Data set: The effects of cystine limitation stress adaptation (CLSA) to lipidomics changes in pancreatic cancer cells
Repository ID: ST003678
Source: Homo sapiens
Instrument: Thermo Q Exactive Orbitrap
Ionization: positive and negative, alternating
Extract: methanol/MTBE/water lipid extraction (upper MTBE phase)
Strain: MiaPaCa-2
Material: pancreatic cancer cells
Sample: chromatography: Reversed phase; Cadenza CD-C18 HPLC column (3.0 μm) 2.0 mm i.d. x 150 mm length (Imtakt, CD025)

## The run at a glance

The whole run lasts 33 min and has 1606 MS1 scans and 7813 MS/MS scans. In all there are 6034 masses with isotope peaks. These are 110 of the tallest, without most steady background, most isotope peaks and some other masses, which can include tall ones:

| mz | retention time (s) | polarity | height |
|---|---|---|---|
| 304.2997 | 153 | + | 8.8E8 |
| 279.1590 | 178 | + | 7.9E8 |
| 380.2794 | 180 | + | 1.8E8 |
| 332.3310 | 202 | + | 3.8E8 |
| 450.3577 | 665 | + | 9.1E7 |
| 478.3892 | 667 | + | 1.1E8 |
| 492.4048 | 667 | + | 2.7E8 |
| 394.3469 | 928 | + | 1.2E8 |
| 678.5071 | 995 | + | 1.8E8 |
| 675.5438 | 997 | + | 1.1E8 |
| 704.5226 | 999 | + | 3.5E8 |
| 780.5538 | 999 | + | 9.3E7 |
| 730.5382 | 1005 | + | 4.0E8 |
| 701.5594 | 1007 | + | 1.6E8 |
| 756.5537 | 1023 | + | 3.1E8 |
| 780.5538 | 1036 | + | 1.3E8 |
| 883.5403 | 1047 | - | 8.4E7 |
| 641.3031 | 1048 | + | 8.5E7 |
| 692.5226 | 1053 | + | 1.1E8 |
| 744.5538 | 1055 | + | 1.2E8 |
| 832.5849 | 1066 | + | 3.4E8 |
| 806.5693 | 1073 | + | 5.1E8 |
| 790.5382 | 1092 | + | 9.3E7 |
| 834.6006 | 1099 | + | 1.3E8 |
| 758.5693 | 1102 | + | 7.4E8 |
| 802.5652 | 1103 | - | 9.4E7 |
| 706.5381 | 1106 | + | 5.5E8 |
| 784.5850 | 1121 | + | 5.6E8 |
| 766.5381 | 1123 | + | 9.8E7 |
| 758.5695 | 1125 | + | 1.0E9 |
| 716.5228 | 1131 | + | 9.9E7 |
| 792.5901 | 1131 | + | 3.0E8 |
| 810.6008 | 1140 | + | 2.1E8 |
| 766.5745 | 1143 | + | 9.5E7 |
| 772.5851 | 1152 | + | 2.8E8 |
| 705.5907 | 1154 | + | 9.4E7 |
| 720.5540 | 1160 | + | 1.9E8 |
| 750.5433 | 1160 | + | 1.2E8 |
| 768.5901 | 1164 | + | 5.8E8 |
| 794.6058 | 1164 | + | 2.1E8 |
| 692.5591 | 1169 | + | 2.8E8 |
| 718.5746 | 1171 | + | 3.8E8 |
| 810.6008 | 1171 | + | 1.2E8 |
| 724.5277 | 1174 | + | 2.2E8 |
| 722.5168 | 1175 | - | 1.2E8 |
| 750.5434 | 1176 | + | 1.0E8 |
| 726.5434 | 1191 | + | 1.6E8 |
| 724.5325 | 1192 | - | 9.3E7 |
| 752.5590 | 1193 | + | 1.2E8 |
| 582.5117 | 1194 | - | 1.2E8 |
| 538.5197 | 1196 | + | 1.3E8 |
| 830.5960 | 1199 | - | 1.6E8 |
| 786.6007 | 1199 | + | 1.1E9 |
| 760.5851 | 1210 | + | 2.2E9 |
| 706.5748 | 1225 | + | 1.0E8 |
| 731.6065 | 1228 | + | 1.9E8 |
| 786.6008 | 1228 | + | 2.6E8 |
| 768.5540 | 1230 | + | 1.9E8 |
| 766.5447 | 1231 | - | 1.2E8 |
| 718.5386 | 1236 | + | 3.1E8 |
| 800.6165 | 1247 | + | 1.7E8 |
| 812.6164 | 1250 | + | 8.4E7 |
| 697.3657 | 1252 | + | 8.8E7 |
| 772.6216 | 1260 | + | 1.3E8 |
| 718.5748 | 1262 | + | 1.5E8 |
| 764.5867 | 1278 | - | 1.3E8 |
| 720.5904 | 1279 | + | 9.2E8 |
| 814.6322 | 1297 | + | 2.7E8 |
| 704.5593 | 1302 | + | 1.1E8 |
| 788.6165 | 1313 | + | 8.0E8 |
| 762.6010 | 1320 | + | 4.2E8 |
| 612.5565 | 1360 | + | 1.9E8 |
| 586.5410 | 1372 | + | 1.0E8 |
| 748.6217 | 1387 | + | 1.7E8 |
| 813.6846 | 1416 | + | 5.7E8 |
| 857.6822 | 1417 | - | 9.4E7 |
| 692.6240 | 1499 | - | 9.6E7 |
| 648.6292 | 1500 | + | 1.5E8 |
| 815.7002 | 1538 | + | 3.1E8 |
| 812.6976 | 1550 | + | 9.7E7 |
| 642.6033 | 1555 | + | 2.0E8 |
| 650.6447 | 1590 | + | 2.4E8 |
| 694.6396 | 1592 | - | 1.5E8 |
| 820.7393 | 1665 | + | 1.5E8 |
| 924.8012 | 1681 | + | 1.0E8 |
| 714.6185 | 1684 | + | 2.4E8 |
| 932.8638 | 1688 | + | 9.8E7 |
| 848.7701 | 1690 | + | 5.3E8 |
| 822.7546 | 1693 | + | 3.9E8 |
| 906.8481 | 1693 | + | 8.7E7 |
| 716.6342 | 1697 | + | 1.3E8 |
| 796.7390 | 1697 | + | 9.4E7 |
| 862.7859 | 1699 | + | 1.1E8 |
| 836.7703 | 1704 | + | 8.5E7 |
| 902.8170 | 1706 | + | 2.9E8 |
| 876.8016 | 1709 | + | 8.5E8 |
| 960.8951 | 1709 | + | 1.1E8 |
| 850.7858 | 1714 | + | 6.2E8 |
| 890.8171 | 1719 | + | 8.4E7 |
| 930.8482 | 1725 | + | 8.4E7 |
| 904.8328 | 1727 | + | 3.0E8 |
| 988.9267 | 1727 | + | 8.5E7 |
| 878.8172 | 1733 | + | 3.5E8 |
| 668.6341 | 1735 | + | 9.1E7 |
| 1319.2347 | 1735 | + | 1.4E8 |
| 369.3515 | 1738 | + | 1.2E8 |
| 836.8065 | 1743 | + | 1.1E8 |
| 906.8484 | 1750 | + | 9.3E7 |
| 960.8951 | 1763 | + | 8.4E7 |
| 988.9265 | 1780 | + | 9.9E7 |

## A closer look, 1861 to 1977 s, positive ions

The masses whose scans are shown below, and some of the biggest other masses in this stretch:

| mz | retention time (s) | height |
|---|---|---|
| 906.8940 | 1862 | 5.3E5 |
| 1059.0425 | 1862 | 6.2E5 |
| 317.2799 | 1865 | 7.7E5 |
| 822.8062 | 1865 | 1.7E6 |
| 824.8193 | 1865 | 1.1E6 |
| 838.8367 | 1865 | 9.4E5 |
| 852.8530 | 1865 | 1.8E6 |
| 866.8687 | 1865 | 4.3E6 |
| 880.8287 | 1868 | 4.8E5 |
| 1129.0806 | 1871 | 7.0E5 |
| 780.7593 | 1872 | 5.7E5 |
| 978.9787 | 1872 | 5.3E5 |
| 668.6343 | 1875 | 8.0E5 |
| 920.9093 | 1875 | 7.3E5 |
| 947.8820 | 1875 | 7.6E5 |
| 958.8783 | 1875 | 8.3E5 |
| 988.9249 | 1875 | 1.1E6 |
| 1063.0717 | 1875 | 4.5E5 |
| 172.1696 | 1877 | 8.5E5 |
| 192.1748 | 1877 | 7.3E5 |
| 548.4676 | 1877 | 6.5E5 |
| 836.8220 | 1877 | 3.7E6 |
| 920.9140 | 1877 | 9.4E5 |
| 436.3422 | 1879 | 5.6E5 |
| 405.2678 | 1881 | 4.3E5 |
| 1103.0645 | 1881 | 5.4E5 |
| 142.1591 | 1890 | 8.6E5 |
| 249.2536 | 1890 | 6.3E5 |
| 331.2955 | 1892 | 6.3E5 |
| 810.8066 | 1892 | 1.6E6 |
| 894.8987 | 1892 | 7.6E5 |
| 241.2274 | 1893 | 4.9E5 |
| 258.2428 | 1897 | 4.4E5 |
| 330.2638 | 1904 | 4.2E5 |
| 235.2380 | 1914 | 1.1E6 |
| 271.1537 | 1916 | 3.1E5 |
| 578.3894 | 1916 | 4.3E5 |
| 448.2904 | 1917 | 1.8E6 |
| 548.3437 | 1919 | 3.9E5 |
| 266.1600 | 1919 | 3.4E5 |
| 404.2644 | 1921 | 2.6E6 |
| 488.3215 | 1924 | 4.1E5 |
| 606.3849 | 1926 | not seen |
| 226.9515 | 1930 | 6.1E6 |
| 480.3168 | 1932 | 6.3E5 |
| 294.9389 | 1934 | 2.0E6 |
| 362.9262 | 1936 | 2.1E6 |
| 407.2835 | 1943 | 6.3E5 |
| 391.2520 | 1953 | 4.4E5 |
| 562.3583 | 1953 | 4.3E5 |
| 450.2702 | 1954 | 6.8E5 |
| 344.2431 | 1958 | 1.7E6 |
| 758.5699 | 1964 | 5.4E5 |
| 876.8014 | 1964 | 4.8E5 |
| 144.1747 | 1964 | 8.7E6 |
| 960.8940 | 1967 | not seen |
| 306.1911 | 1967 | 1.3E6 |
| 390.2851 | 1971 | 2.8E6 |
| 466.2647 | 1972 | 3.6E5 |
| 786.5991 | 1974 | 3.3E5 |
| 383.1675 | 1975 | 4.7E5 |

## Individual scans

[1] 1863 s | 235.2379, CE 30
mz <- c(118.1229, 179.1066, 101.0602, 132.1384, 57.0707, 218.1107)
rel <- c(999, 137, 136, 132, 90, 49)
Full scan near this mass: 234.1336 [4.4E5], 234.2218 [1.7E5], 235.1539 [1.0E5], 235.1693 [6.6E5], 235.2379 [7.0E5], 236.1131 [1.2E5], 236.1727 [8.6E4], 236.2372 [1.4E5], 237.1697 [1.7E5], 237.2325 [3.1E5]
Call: Composition C12H31N2O2+; not identified further.
Peak assignments: 57.0707 C4H9+; 101.0602 C5H9O2+; 118.1229 C6H16NO+; 132.1384 C7H18NO+

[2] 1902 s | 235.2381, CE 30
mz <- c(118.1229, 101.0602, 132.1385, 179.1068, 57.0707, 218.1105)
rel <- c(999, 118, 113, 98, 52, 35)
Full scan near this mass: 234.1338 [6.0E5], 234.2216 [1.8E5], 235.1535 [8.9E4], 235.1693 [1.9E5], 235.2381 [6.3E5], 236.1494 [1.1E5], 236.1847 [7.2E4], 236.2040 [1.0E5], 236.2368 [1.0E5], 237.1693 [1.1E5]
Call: Composition C12H31N2O2+; not identified further.
Peak assignments: 57.0707 C4H9+; 101.0602 C5H9O2+; 118.1229 C6H16NO+; 132.1385 C7H18NO+

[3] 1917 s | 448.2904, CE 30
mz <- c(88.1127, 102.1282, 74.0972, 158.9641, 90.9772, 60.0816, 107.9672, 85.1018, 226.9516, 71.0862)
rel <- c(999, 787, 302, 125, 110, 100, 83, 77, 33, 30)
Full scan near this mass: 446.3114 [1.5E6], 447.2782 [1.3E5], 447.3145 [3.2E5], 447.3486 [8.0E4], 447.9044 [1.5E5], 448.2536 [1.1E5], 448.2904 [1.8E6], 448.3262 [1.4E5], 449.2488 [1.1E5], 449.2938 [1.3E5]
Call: Low-mass fragments fit 102.1282 C6H16N+, 88.1127 C5H14N+, 85.1018 C6H13+, 74.0972 C4H12N+. Tentative formulas, best first: C22H42NO8+ 0.81. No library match.

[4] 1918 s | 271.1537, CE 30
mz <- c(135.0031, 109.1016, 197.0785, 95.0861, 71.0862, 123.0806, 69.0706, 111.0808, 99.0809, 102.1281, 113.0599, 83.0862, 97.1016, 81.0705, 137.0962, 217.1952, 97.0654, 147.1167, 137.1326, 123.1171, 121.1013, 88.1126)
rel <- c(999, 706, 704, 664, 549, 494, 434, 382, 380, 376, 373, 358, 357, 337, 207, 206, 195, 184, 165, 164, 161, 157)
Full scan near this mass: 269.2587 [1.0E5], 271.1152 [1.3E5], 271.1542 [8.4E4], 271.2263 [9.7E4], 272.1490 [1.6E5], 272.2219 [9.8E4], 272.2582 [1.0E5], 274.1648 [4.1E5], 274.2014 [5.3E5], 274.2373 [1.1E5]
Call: Precursor loses C6H10O5 to 109.1016. Low-mass fragments fit 147.1167 C11H15+, 137.1326 C10H17+, 137.0962 C9H13O+, 123.1171 C9H15+, 123.0806 C8H11O+, 121.1013 C9H13+, 113.0599 C6H9O2+, 111.0808 C7H11O+, 109.1016 C8H13+, 102.1281 C6H16N+, 99.0809 C6H11O+, 97.1016 C7H13+, 97.0654 C6H9O+, 95.0861 C7H11+, 88.1126 C5H14N+, 83.0862 C6H11+, 81.0705 C6H9+, 71.0862 C5H11+, 69.0706 C5H9+. No formula scored well. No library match. The spectrum may be mixed.

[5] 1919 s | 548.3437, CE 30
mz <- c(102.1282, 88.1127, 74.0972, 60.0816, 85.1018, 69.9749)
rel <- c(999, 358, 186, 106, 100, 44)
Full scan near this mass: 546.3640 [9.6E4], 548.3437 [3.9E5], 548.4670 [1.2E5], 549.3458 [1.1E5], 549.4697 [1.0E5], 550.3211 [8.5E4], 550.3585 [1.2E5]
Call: Low-mass fragments fit 102.1282 C6H16N+, 88.1127 C5H14N+, 85.1018 C6H13+, 74.0972 C4H12N+. Tentative formulas, best first: C27H50NO10+ 0.85. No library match.

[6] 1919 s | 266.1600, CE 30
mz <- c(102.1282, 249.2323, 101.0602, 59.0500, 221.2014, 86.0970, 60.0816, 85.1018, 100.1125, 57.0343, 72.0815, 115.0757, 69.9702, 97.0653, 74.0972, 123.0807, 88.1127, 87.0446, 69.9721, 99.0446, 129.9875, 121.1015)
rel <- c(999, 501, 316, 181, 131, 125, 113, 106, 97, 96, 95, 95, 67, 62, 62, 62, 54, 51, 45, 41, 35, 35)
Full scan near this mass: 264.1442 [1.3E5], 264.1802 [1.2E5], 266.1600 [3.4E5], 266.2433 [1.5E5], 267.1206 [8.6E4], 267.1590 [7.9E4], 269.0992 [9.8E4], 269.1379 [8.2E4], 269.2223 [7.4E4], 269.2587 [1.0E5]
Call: Tentative composition C11H24NO6+. Another ion of the same compound would help confirm this.
Peak assignments: 57.0343 C3H5O+; 59.0500 C3H7O+; 60.0816 C3H10N+; 72.0815 C4H10N+; 74.0972 C4H12N+; 85.1018 C6H13+; 86.0970 C5H12N+; 87.0446 C4H7O2+; 88.1127 C5H14N+; 97.0653 C6H9O+; 99.0446 C5H7O2+; 100.1125 C6H14N+; 101.0602 C5H9O2+; 102.1282 C6H16N+; 115.0757 C6H11O2+; 123.0807 C8H11O+

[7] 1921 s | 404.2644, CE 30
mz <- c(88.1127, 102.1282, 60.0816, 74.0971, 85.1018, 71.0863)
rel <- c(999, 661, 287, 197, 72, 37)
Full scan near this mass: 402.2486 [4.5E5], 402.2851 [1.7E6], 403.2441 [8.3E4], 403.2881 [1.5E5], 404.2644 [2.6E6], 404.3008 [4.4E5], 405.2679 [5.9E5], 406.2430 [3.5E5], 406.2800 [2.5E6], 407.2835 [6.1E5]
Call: The ion is best explained as C20H38NO7+.
Peak assignments: 85.1018 C6H13+

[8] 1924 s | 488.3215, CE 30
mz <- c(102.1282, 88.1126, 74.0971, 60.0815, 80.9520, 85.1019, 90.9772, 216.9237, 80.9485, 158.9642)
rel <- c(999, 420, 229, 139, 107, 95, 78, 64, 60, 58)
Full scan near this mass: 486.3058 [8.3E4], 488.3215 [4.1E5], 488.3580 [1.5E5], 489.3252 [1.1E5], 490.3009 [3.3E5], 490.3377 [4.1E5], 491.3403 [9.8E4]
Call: Low-mass fragments fit 102.1282 C6H16N+, 88.1126 C5H14N+, 85.1019 C6H13+, 74.0971 C4H12N+. Tentative formulas, best first: C25H46NO8+ 0.67. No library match.

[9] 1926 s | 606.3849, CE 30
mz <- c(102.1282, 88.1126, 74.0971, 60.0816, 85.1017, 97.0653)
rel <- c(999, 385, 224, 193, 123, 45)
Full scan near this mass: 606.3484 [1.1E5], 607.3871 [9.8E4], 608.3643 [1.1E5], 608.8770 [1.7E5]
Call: Low-mass fragments fit 102.1282 C6H16N+, 88.1126 C5H14N+, 85.1017 C6H13+, 74.0971 C4H12N+. Tentative formulas, best first: C30H56NO11+ 0.39. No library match.

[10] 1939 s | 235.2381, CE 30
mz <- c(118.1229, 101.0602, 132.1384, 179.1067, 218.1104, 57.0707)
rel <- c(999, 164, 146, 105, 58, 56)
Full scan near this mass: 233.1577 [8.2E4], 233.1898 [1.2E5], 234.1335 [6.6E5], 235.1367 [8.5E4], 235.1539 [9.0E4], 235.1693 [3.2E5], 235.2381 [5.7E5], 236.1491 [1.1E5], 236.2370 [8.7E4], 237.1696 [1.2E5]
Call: Composition C12H31N2O2+; not identified further. A better scan would help confirm this.
Peak assignments: 57.0707 C4H9+; 101.0602 C5H9O2+; 118.1229 C6H16NO+; 132.1384 C7H18NO+

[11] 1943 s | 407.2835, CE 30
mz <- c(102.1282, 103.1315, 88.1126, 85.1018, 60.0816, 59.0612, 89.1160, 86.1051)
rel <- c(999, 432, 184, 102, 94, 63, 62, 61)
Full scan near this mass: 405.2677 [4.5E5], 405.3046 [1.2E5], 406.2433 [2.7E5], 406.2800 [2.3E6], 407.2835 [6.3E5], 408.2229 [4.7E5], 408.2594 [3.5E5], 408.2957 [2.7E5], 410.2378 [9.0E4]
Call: Low-mass fragments fit 102.1282 C6H16N+, 88.1126 C5H14N+, 85.1018 C6H13+. No formula scored well. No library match.

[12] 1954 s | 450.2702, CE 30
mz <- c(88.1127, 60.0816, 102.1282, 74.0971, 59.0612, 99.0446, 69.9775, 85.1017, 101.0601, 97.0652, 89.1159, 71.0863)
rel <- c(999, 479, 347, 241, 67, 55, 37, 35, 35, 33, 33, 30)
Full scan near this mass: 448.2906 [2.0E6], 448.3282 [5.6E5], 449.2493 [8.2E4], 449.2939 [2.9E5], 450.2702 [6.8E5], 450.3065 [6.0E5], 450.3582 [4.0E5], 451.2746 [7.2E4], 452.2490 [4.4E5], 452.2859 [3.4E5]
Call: Low-mass fragments fit 102.1282 C6H16N+, 99.0446 C5H7O2+, 88.1127 C5H14N+, 74.0971 C4H12N+. No formula scored well. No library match. The spectrum may be mixed.

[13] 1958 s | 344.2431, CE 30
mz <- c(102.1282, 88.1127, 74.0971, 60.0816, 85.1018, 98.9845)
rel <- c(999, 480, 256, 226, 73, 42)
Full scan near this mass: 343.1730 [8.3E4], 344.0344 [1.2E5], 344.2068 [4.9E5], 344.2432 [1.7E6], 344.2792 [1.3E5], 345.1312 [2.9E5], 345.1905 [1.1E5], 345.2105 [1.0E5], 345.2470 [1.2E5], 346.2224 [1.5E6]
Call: Tentative composition C18H34NO5+.
Peak assignments: 60.0816 C3H10N+; 74.0971 C4H12N+; 85.1018 C6H13+; 88.1127 C5H14N+; 102.1282 C6H16N+

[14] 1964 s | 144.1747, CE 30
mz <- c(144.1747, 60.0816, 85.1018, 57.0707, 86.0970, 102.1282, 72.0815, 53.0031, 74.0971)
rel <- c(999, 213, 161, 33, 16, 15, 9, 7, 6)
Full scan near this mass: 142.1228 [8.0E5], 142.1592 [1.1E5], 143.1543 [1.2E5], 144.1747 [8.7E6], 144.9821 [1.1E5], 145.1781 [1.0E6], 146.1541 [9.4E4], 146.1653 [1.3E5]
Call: C9H22N+; most likely C9H21N as [M+H]+. No structure assigned. Likely class: Organonitrogen compounds.
Peak assignments: 57.0707 C4H9+ (loss of C5H13N); 60.0816 C3H10N+ (loss of C6H12); 72.0815 C4H10N+ (loss of C5H12); 85.1018 C6H13+ (loss of C3H9N); 86.0970 C5H12N+ (loss of C4H10); 102.1282 C6H16N+ (loss of C3H6); 144.1747 C9H22N+ (precursor)

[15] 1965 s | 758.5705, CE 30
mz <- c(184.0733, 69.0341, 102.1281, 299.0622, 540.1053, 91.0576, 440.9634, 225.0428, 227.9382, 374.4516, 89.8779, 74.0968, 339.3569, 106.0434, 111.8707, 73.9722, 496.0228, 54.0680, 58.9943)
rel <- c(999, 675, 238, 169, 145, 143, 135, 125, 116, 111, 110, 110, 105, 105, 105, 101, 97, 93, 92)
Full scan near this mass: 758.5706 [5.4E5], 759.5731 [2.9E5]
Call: [M+H]+ of PC 34:2, C42H80NO8P (rule-based lipid annotation). Sum composition; the individual chains are not resolved.
Peak assignments: 69.0341 C4H5O+; 74.0968 C4H12N+; 102.1281 C6H16N+; 184.0733 C5H15NO4P+

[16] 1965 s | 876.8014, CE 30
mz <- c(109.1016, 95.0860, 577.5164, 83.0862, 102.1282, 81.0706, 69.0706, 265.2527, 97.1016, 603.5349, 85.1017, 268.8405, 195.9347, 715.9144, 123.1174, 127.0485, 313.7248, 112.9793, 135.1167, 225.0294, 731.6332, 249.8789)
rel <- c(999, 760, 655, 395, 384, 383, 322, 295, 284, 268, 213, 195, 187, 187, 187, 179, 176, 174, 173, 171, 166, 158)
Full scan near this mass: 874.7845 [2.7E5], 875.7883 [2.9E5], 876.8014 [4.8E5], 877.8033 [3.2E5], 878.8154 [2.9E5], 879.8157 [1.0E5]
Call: Composition C55H106NO6+; not identified further. Likely class: Glycerolipids.
Peak assignments: 69.0706 C5H9+; 81.0706 C6H9+; 83.0862 C6H11+; 85.1017 C6H13+; 95.0860 C7H11+; 97.1016 C7H13+; 109.1016 C8H13+; 123.1174 C9H15+; 135.1167 C10H15+; 265.2527 C18H33O+; 603.5349 C39H71O4+

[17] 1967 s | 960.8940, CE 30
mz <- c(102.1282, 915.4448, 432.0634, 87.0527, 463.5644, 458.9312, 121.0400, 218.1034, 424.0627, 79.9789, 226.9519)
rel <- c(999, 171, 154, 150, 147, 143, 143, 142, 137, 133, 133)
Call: Tentative composition C61H118NO6+.

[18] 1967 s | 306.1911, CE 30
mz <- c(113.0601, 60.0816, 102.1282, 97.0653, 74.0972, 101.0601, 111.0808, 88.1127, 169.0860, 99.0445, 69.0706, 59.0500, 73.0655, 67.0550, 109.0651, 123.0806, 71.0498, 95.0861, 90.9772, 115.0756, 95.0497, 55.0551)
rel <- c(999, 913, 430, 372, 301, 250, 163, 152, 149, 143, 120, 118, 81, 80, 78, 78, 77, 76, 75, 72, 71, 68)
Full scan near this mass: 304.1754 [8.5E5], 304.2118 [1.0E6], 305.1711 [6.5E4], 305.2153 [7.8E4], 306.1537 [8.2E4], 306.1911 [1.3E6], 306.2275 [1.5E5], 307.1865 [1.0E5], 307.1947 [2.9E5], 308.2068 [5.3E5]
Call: Composition C14H28NO6+; not identified further.
Peak assignments: 55.0551 C4H7+; 59.0500 C3H7O+; 67.0550 C5H7+; 69.0706 C5H9+; 71.0498 C4H7O+; 73.0655 C4H9O+; 95.0497 C6H7O+; 95.0861 C7H11+; 97.0653 C6H9O+; 99.0445 C5H7O2+; 101.0601 C5H9O2+; 109.0651 C7H9O+; 111.0808 C7H11O+; 113.0601 C6H9O2+; 115.0756 C6H11O2+; 123.0806 C8H11O+

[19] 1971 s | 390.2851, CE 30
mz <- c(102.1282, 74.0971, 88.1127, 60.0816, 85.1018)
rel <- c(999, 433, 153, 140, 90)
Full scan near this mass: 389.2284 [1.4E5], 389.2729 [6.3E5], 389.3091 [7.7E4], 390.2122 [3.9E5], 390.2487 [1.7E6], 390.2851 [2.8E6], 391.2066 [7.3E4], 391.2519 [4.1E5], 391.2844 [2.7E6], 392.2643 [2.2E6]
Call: Low-mass fragments fit 102.1282 C6H16N+, 88.1127 C5H14N+, 85.1018 C6H13+, 74.0971 C4H12N+. Tentative formulas, best first: C20H40NO6+ 0.88. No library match.

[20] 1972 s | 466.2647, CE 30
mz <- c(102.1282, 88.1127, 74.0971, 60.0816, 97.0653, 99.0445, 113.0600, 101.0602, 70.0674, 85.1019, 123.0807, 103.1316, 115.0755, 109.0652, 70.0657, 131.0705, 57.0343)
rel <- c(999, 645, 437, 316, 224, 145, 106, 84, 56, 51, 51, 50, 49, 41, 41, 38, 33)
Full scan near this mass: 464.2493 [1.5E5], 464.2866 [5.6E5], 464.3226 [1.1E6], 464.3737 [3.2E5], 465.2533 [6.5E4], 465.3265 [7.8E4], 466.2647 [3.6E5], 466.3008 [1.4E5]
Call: Tentative formulas, best first: C21H40NO10+ 0.75. Assuming C21H40NO10+: fragment formulas: 123.0807 C8H11O+, 115.0755 C6H11O2+, 113.0600 C6H9O2+, 109.0652 C7H9O+, 101.0602 C5H9O2+, 99.0445 C5H7O2+, 97.0653 C6H9O+, 85.1019 C6H13+. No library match.

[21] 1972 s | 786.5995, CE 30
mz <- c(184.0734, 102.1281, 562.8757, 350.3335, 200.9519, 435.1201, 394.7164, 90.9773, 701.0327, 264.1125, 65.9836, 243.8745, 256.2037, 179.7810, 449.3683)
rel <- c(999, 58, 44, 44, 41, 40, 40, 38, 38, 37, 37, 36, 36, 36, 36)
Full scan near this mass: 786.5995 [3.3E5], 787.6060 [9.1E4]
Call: [M+H]+ of PC 36:2, C44H84NO8P (rule-based lipid annotation).
Peak assignments: 102.1281 C6H16N+; 184.0734 C5H15NO4P+

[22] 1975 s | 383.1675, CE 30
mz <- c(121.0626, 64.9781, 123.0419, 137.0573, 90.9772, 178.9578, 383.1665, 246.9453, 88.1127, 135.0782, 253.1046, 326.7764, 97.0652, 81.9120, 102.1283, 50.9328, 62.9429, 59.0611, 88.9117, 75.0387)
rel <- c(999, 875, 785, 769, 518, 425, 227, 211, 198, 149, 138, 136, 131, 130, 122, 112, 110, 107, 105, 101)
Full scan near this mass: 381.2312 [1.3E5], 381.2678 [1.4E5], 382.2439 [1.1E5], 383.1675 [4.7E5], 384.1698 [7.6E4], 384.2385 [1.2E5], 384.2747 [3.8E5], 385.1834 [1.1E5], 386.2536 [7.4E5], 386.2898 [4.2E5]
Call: Tentative composition C17H28NaO8+. Another ion of the same compound would help confirm this.

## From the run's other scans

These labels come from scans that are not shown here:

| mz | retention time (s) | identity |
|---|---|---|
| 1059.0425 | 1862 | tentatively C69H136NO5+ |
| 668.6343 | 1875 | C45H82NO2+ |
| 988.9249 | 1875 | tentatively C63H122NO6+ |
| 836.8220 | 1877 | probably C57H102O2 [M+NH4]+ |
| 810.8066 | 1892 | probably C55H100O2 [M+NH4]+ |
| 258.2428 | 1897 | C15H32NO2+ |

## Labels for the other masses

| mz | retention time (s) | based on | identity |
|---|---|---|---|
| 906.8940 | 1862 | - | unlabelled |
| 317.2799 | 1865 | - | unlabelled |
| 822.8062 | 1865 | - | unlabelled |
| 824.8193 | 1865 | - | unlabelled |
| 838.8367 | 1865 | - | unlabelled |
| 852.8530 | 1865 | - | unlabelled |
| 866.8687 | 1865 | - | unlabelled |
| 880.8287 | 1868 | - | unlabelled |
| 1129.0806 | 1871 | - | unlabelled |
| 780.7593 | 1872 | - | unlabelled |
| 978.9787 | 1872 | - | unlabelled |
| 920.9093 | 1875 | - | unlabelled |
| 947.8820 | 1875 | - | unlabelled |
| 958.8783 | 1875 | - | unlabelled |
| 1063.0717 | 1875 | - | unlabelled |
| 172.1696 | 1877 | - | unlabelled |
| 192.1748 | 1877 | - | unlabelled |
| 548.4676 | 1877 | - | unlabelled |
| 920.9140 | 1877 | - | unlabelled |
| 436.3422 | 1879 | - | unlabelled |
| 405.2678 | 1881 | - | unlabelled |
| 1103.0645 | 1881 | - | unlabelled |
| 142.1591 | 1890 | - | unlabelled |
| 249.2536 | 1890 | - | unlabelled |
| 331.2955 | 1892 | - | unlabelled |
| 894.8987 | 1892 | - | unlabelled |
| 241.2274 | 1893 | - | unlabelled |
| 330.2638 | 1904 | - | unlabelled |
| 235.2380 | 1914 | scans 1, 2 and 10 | C12H31N2O2+ |
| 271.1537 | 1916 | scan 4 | unlabelled |
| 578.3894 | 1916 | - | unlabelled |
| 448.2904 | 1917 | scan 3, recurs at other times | unlabelled (perhaps background, or a peak's tail) |
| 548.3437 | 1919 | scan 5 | unlabelled |
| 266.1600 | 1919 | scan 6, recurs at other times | tentatively C11H24NO6+ (perhaps background, or a peak's tail) |
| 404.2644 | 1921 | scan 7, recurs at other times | C20H38NO7+ (perhaps background, or a peak's tail) |
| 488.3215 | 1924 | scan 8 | unlabelled |
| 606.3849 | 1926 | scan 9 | unlabelled |
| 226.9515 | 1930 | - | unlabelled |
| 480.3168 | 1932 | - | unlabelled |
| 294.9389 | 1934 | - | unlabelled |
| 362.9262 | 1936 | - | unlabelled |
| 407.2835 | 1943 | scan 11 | unlabelled |
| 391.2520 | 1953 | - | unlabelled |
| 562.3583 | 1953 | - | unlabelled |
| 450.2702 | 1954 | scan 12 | unlabelled |
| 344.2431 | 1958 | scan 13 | tentatively C18H34NO5+ |
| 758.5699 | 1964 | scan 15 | PC 34:2, C42H80NO8P [M+H]+ |
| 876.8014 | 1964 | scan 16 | C55H106NO6+ |
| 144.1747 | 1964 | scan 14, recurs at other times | probably C9H21N [M+H]+ (perhaps background, or a peak's tail) |
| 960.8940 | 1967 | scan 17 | tentatively C61H118NO6+ (not in the survey scan, so doubtful) |
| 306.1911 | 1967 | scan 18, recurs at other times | C14H28NO6+ (perhaps background, or a peak's tail) |
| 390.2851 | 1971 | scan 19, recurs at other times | unlabelled (perhaps background, or a peak's tail) |
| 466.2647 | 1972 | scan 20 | unlabelled |
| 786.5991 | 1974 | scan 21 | PC 36:2, C44H84NO8P [M+H]+ |
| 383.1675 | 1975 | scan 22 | tentatively C17H28NaO8+ |